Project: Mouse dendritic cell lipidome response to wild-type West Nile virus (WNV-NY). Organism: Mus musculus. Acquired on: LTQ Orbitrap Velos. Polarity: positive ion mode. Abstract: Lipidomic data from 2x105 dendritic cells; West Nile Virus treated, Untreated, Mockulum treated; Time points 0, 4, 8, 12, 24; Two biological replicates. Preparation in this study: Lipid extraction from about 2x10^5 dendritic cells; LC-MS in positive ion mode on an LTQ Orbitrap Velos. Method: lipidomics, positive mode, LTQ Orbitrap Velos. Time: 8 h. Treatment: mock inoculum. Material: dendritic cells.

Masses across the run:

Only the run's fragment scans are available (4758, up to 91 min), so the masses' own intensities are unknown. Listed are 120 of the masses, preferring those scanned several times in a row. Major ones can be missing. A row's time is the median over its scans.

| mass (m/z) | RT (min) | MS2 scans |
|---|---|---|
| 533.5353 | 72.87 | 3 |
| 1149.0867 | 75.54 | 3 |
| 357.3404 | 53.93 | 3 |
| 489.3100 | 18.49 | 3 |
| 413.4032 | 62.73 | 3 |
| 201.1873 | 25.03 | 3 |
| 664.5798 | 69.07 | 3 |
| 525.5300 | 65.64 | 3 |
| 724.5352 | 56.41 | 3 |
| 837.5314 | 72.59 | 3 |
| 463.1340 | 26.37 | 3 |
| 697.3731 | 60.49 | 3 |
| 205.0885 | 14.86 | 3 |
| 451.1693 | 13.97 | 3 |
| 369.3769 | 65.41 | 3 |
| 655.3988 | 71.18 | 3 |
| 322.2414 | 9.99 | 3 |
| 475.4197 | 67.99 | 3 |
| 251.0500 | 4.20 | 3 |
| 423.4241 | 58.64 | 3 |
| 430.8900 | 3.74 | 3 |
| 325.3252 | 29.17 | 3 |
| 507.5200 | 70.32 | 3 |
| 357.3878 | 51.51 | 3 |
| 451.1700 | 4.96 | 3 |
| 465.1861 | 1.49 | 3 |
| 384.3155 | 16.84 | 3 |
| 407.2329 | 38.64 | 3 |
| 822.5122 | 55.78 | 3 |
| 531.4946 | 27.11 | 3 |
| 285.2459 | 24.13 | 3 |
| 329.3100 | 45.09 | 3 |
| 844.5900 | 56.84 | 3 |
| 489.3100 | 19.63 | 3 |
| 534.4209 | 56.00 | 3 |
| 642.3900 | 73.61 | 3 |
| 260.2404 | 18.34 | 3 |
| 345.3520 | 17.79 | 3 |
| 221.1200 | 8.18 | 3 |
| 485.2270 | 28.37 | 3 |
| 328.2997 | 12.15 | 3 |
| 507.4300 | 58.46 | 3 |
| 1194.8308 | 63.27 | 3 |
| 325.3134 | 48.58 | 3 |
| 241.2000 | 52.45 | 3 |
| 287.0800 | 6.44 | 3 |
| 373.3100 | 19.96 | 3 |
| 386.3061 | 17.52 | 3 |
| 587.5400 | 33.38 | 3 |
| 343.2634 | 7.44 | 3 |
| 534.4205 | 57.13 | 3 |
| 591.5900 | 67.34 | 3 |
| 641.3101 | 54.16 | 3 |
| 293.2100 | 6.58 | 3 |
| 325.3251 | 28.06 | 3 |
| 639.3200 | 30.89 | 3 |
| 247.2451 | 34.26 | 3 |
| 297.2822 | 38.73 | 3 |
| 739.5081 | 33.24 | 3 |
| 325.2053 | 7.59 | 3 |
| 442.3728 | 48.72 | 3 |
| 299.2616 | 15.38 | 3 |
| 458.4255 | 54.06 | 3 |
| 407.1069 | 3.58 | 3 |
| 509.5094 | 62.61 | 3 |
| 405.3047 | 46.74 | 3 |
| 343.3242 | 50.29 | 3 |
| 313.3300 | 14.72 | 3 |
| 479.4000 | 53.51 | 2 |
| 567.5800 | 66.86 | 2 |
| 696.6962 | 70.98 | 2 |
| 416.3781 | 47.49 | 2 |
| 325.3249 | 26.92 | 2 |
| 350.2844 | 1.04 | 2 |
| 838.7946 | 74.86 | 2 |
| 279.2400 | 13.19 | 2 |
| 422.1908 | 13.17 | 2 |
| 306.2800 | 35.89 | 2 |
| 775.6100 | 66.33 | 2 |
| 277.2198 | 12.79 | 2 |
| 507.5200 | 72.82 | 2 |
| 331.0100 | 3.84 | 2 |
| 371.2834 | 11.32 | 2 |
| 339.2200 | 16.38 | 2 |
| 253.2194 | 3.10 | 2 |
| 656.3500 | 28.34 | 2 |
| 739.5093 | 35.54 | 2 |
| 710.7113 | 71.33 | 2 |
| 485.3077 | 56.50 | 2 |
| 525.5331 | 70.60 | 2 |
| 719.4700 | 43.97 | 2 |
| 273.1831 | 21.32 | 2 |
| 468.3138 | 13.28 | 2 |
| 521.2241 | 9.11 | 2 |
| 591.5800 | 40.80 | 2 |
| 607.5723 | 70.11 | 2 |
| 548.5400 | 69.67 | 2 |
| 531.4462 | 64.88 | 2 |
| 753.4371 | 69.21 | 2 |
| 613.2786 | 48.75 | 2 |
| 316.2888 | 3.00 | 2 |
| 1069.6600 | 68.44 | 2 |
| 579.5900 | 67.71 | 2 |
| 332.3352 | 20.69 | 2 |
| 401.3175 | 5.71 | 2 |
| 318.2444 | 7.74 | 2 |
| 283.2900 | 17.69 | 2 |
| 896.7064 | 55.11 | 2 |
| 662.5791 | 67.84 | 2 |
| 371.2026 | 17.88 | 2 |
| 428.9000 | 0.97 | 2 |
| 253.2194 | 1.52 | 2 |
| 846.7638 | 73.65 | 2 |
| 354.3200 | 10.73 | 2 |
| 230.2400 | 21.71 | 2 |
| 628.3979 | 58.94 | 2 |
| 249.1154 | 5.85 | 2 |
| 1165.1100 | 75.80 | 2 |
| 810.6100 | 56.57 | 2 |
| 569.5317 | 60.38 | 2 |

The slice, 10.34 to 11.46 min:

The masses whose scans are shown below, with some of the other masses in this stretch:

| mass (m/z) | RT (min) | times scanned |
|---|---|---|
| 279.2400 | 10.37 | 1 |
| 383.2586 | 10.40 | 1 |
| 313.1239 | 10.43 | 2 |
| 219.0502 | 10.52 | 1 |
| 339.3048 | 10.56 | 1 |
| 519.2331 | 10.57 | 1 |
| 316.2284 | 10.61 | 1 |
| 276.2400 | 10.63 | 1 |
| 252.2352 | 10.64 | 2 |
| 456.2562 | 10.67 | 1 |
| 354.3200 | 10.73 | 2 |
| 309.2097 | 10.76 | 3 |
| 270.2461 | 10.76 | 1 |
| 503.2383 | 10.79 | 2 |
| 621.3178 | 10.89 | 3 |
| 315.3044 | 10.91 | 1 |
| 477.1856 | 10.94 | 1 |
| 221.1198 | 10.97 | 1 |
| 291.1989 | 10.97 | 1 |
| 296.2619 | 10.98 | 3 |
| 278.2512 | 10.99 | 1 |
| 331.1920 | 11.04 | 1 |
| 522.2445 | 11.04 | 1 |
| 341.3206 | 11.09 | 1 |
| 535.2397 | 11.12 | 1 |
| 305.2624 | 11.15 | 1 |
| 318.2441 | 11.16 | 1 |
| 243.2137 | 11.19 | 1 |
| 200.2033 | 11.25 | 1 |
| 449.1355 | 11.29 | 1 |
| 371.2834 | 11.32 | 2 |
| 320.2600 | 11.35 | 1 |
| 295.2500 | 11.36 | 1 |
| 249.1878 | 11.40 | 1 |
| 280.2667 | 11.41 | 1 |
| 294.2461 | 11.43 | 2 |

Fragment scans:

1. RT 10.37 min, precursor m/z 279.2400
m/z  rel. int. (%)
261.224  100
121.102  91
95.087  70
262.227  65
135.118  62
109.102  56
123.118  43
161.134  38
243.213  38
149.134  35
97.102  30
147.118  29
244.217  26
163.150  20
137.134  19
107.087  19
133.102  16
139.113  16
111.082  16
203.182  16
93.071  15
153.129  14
By mass alone: 97.102 C7H13+. Formula: undetermined. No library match.

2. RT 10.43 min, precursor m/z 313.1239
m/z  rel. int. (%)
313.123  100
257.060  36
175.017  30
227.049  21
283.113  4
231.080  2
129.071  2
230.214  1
Neutral losses: CH2O to 283.113, C4H8 to 257.060. Candidate ion formulas, none certain: C15H22O5P+, score 0.09; C17H17N2O4+, score 0.08. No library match.

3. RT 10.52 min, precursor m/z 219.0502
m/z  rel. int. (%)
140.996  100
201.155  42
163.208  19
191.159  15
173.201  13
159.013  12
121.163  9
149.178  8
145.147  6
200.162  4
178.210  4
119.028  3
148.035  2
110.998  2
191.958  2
Best ion formula, uncertain: C12H11O2S+. This scan alone may not settle the call. Some main peaks are unassigned, so the spectrum may be mixed.

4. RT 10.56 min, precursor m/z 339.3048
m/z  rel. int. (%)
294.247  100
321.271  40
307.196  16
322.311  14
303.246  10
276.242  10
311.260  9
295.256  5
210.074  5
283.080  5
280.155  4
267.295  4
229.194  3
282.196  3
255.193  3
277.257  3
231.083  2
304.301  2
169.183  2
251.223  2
Neutral losses: C2H7N to 294.247. Candidate ion formulas, none certain: C20H39N2O2+, score 0.16. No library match.

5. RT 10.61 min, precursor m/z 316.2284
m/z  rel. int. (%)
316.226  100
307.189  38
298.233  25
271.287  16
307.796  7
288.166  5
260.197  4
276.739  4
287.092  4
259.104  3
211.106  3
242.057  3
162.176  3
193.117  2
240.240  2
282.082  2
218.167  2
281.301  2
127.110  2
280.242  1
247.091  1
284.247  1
Best ion formula, uncertain: C18H31NNaO2+. Another ion of the same compound would help confirm this.

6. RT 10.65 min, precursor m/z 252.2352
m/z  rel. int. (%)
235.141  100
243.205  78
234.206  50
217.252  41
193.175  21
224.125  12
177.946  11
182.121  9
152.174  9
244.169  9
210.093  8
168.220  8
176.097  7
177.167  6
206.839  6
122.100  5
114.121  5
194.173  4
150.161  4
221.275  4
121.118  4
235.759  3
Best ion formula, uncertain: C16H30NO+. Another ion of the same compound would help confirm this. Some main peaks are unassigned, so the spectrum may be mixed.

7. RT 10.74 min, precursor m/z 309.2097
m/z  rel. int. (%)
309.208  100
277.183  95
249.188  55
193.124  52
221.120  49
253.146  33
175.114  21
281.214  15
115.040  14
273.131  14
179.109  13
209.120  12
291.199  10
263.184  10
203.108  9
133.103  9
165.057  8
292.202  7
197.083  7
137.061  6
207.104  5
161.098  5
Ion C18H29O4+, likely [M+H]+ of C18H28O4; structure open. Estimated probability 0.74.
Assigned peaks:
- 115.040 = C5H7O3+
- 133.103 = C10H13+
- 137.061 = C8H9O2+
- 161.098 = C11H13O+
- 165.057 = C9H9O3+
- 175.114 = C12H15O+
- 179.109 = C11H15O2+
- 193.124 = C12H17O2+
- 197.083 = C10H13O4+
- 207.104 = C12H15O3+
- 209.120 = C12H17O3+
- 221.120 = C13H17O3+ loss of C5H12O
- 249.188 = C16H25O2+ loss of C2H4O2
- 253.146 = C14H21O4+ loss of C4H8
- 277.183 = C17H25O3+ loss of CH4O
- 281.214 = C17H29O3+ loss of CO
- 291.199 = C18H27O3+ loss of H2O
- 309.208 = precursor

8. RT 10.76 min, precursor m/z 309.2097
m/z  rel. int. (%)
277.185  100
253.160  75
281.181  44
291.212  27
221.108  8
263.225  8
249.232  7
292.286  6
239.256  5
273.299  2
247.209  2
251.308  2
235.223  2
Composition C18H29O4+; not identified further. This scan alone may not settle the call.

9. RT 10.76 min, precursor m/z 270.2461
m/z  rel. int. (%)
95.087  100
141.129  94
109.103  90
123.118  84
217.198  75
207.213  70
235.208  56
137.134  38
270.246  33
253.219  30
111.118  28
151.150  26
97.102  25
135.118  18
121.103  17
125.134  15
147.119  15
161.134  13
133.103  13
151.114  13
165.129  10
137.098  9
Composition C16H32NO2+; not identified further. Estimated probability 0.99.
Assigned peaks:
- 95.087 = C7H11+
- 97.102 = C7H13+
- 109.103 = C8H13+
- 111.118 = C8H15+
- 121.103 = C9H13+
- 123.118 = C9H15+
- 125.134 = C9H17+
- 133.103 = C10H13+
- 135.118 = C10H15+
- 137.098 = C9H13O+
- 137.134 = C10H17+
- 141.129 = C9H17O+
- 147.119 = C11H15+
- 151.150 = C11H19+
- 207.213 = C15H27+ loss of CH5NO2
- 217.198 = C16H25+ loss of 2 H2O + NH3
- 235.208 = C16H27O+ loss of H2O + NH3
- 253.219 = C16H29O2+ loss of NH3
- 270.246 = precursor

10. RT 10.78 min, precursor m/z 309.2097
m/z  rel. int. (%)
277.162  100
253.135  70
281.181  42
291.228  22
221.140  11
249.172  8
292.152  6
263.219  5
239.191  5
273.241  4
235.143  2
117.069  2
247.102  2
Composition C18H29O4+; not identified further. This scan alone may not settle the call. Some main peaks are unassigned, so the spectrum may be mixed.

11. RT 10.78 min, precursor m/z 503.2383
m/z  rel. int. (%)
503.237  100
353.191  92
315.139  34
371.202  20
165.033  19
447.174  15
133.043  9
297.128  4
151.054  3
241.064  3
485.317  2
Neutral losses: C4H8 to 447.174. Candidate ion formulas, none certain: C31H36O4P+, score 0.66; C24H41O7P2+, score 0.10. Top candidate: [M+H]+ of C31H35O4P. Assuming C31H36O4P+: fragments: 447.174 C27H28O4P+, 165.033 C5H10O4P+. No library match.

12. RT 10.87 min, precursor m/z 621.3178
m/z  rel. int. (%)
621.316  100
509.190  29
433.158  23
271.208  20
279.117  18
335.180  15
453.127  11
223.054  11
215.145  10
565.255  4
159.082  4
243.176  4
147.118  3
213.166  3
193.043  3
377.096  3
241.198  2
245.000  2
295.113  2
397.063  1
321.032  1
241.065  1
Ion C33H51O7P2+, likely [M+H]+ of C33H50O7P2; structure open. Estimated probability 0.96. Class: Benzene and substituted derivatives.
Assigned peaks:
- 147.118 = C11H15+
- 159.082 = C11H11O+
- 213.166 = C16H21+
- 215.145 = C15H19O+
- 223.054 = C11H12O3P+
- 241.198 = C18H25+
- 243.176 = C17H23O+
- 271.208 = C19H27O+
- 377.096 = C15H23O7P2+
- 397.063 = C17H19O7P2+
- 433.158 = C19H31O7P2+
- 453.127 = C21H27O7P2+
- 509.190 = C25H35O7P2+
- 565.255 = C29H43O7P2+ loss of C4H8
- 621.316 = precursor

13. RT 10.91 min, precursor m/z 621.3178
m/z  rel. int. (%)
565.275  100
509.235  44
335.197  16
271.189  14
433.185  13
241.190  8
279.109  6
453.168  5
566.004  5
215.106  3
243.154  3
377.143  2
Composition C33H51O7P2+; not identified further. This scan alone may not settle the call. Some main peaks are unassigned, so the spectrum may be mixed.

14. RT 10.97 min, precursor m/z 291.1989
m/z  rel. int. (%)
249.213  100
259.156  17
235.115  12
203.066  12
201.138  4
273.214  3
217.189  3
Composition C18H27O3+; not identified further. This scan alone may not settle the call. Some main peaks are unassigned, so the spectrum may be mixed.

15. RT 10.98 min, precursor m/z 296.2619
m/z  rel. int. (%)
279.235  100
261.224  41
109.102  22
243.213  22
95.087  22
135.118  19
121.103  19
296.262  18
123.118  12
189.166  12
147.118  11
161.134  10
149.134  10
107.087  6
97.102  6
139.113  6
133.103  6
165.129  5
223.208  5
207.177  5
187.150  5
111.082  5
Composition C18H34NO2+; not identified further. Estimated probability 1.00. Class: Fatty Acyls.
Assigned peaks:
- 95.087 = C7H11+
- 97.102 = C7H13+
- 107.087 = C8H11+
- 109.102 = C8H13+
- 111.082 = C7H11O+
- 121.103 = C9H13+
- 123.118 = C9H15+
- 133.103 = C10H13+
- 135.118 = C10H15+
- 139.113 = C9H15O+
- 147.118 = C11H15+
- 149.134 = C11H17+
- 161.134 = C12H17+
- 165.129 = C11H17O+
- 207.177 = C14H23O+ loss of C4H11NO
- 223.208 = C15H27O+ loss of C3H7NO
- 243.213 = C18H27+ loss of 2 H2O + NH3
- 261.224 = C18H29O+ loss of H2O + NH3
- 279.235 = C18H31O2+ loss of NH3
- 296.262 = precursor

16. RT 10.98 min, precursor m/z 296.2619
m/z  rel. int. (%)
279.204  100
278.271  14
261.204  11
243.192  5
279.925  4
Best ion formula, uncertain: C18H34NO2+. Some main peaks are unassigned, so the spectrum may be mixed.

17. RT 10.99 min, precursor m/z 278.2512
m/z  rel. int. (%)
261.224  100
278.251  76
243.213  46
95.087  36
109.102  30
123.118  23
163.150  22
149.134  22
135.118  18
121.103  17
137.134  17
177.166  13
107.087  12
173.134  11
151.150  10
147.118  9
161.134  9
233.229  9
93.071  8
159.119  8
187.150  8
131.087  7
Composition C18H32NO+; not identified further. Estimated probability 0.98.
Assigned peaks:
- 93.071 = C7H9+
- 95.087 = C7H11+
- 107.087 = C8H11+
- 109.102 = C8H13+
- 121.103 = C9H13+
- 123.118 = C9H15+
- 131.087 = C10H11+
- 135.118 = C10H15+
- 137.134 = C10H17+
- 147.118 = C11H15+
- 149.134 = C11H17+
- 151.150 = C11H19+
- 161.134 = C12H17+
- 163.150 = C12H19+
- 177.166 = C13H21+
- 233.229 = C17H29+ loss of CH3NO
- 243.213 = C18H27+ loss of H2O + NH3
- 261.224 = C18H29O+ loss of NH3
- 278.251 = precursor

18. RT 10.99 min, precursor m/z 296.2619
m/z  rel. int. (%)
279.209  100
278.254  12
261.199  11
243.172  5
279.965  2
Composition C18H34NO2+; not identified further. This scan alone may not settle the call. Some main peaks are unassigned, so the spectrum may be mixed.

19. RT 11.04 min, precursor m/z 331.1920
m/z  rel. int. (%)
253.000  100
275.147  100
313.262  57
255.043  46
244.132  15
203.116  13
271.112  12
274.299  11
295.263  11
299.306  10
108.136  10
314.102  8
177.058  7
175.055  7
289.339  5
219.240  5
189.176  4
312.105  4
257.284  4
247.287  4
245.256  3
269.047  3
Best ion formula, uncertain: C18H28NaO4+. Another ion of the same compound would help confirm this. Some main peaks are unassigned, so the spectrum may be mixed.

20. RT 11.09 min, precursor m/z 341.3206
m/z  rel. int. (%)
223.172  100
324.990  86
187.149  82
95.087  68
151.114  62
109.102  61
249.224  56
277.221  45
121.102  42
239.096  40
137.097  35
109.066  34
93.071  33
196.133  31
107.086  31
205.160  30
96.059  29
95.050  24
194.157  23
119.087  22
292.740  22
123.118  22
By mass alone: 119.087 C9H11+, 95.087 C7H11+. Formula: undetermined. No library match.

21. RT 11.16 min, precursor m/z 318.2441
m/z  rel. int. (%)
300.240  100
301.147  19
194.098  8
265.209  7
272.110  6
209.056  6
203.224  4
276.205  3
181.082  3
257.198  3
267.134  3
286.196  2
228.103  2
Composition C18H33NNaO2+; not identified further. Another ion of the same compound would help confirm this.

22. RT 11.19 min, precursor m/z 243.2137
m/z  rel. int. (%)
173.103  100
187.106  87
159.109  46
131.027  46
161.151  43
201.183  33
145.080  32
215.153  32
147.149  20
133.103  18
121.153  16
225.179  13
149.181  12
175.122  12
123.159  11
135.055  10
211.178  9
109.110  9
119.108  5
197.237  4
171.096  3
By mass alone: 147.149 C7H19N2O+, 133.103 C10H13+. Formula: undetermined. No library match.

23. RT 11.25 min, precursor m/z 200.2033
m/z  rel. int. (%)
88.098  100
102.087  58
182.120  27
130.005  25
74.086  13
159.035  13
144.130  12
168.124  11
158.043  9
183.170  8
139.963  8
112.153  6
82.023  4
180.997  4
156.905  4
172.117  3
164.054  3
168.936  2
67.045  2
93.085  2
Best ion formula, uncertain: C12H26NO+. This scan alone may not settle the call. Some main peaks are unassigned, so the spectrum may be mixed.

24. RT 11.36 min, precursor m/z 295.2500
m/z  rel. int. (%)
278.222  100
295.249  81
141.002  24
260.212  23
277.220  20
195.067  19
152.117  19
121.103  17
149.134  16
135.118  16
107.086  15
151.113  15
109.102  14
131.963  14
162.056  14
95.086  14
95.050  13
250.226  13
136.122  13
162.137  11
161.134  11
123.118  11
Neutral losses: NH3 to 278.222, H2O + NH3 to 260.212. Formula: undetermined. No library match.

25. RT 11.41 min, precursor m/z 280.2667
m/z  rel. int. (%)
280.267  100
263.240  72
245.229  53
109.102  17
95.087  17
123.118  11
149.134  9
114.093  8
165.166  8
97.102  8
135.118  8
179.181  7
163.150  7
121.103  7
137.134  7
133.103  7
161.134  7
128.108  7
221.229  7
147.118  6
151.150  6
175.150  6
Tentatively the lipid FA 18:2 amide (C18H33NO, [M+H]+). Estimated probability 0.56.
Assigned peaks:
- 95.087 = C7H11+
- 97.102 = C7H13+
- 109.102 = C8H13+
- 114.093 = C6H12NO+
- 121.103 = C9H13+
- 123.118 = C9H15+
- 128.108 = C7H14NO+
- 133.103 = C10H13+
- 135.118 = C10H15+
- 137.134 = C10H17+
- 147.118 = C11H15+
- 149.134 = C11H17+
- 151.150 = C11H19+
- 163.150 = C12H19+
- 165.166 = C12H21+
- 179.181 = C13H23+
- 221.229 = C16H29+ loss of C2H5NO
- 245.229 = C18H29+ loss of H2O + NH3
- 263.240 = C18H31O+ loss of NH3
- 280.267 = precursor

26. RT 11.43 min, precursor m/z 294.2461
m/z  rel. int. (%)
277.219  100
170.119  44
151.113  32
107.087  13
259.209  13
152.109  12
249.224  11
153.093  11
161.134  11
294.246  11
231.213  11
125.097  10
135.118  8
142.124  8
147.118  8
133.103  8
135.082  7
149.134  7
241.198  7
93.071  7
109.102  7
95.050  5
Best ion formula, uncertain: C18H32NO2+. Estimated probability 0.80.
Assigned peaks:
- 93.071 = C7H9+
- 95.050 = C6H7O+
- 107.087 = C8H11+
- 109.102 = C8H13+
- 125.097 = C8H13O+
- 133.103 = C10H13+
- 135.082 = C9H11O+
- 135.118 = C10H15+
- 142.124 = C8H16NO+
- 147.118 = C11H15+
- 149.134 = C11H17+
- 151.113 = C10H15O+
- 152.109 = C9H14NO+
- 153.093 = C9H13O2+
- 161.134 = C12H17+
- 170.119 = C9H16NO2+
- 231.213 = C17H27+ loss of CH5NO2
- 241.198 = C18H25+ loss of 2 H2O + NH3
- 249.224 = C17H29O+ loss of CH3NO
- 259.209 = C18H27O+ loss of H2O + NH3
- 277.219 = C18H29O2+ loss of NH3
- 294.246 = precursor

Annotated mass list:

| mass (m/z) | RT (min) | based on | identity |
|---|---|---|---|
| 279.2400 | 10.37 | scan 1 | unlabelled |
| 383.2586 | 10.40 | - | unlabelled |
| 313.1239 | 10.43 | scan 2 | unlabelled |
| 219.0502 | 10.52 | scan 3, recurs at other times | tentatively C12H11O2S+ (the spectrum may be mixed) (perhaps background, or a peak's tail) |
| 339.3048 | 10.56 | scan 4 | unlabelled |
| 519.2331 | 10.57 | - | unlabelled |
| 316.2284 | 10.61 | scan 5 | tentatively C18H31NNaO2+ |
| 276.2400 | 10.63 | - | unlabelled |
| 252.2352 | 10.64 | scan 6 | tentatively C16H30NO+ (the spectrum may be mixed) |
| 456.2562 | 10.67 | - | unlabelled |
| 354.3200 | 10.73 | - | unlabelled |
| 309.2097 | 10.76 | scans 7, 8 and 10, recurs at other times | probably C18H28O4 [M+H]+ (perhaps background, or a peak's tail) |
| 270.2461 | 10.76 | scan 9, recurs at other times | C16H32NO2+ (perhaps background, or a peak's tail) |
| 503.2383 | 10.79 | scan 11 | unlabelled |
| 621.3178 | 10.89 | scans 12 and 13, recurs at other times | probably C33H50O7P2 [M+H]+ (perhaps background, or a peak's tail) |
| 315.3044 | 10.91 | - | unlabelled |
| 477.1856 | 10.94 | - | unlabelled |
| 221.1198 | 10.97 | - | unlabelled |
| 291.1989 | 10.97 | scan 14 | probably C18H27O3+ (the spectrum may be mixed) |
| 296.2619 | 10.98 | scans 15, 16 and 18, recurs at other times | C18H34NO2+ (perhaps background, or a peak's tail) |
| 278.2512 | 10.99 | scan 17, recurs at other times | C18H32NO+ (perhaps background, or a peak's tail) |
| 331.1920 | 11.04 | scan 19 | tentatively C18H28NaO4+ (the spectrum may be mixed) |
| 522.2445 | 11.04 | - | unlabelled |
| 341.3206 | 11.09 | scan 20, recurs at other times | unlabelled (perhaps background, or a peak's tail) |
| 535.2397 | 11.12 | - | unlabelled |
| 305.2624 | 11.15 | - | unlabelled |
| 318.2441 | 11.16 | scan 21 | probably C18H33NNaO2+ |
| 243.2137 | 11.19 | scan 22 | unlabelled |
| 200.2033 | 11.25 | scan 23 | tentatively C12H26NO+ (the spectrum may be mixed) |
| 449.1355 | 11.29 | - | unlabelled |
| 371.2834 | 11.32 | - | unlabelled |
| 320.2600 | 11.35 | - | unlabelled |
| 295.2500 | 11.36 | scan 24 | unlabelled |
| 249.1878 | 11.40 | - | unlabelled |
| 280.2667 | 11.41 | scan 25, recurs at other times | tentatively FA 18:2 amide, C18H33NO [M+H]+ (perhaps background, or a peak's tail) |
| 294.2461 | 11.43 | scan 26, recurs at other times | tentatively C18H32NO2+ (perhaps background, or a peak's tail) |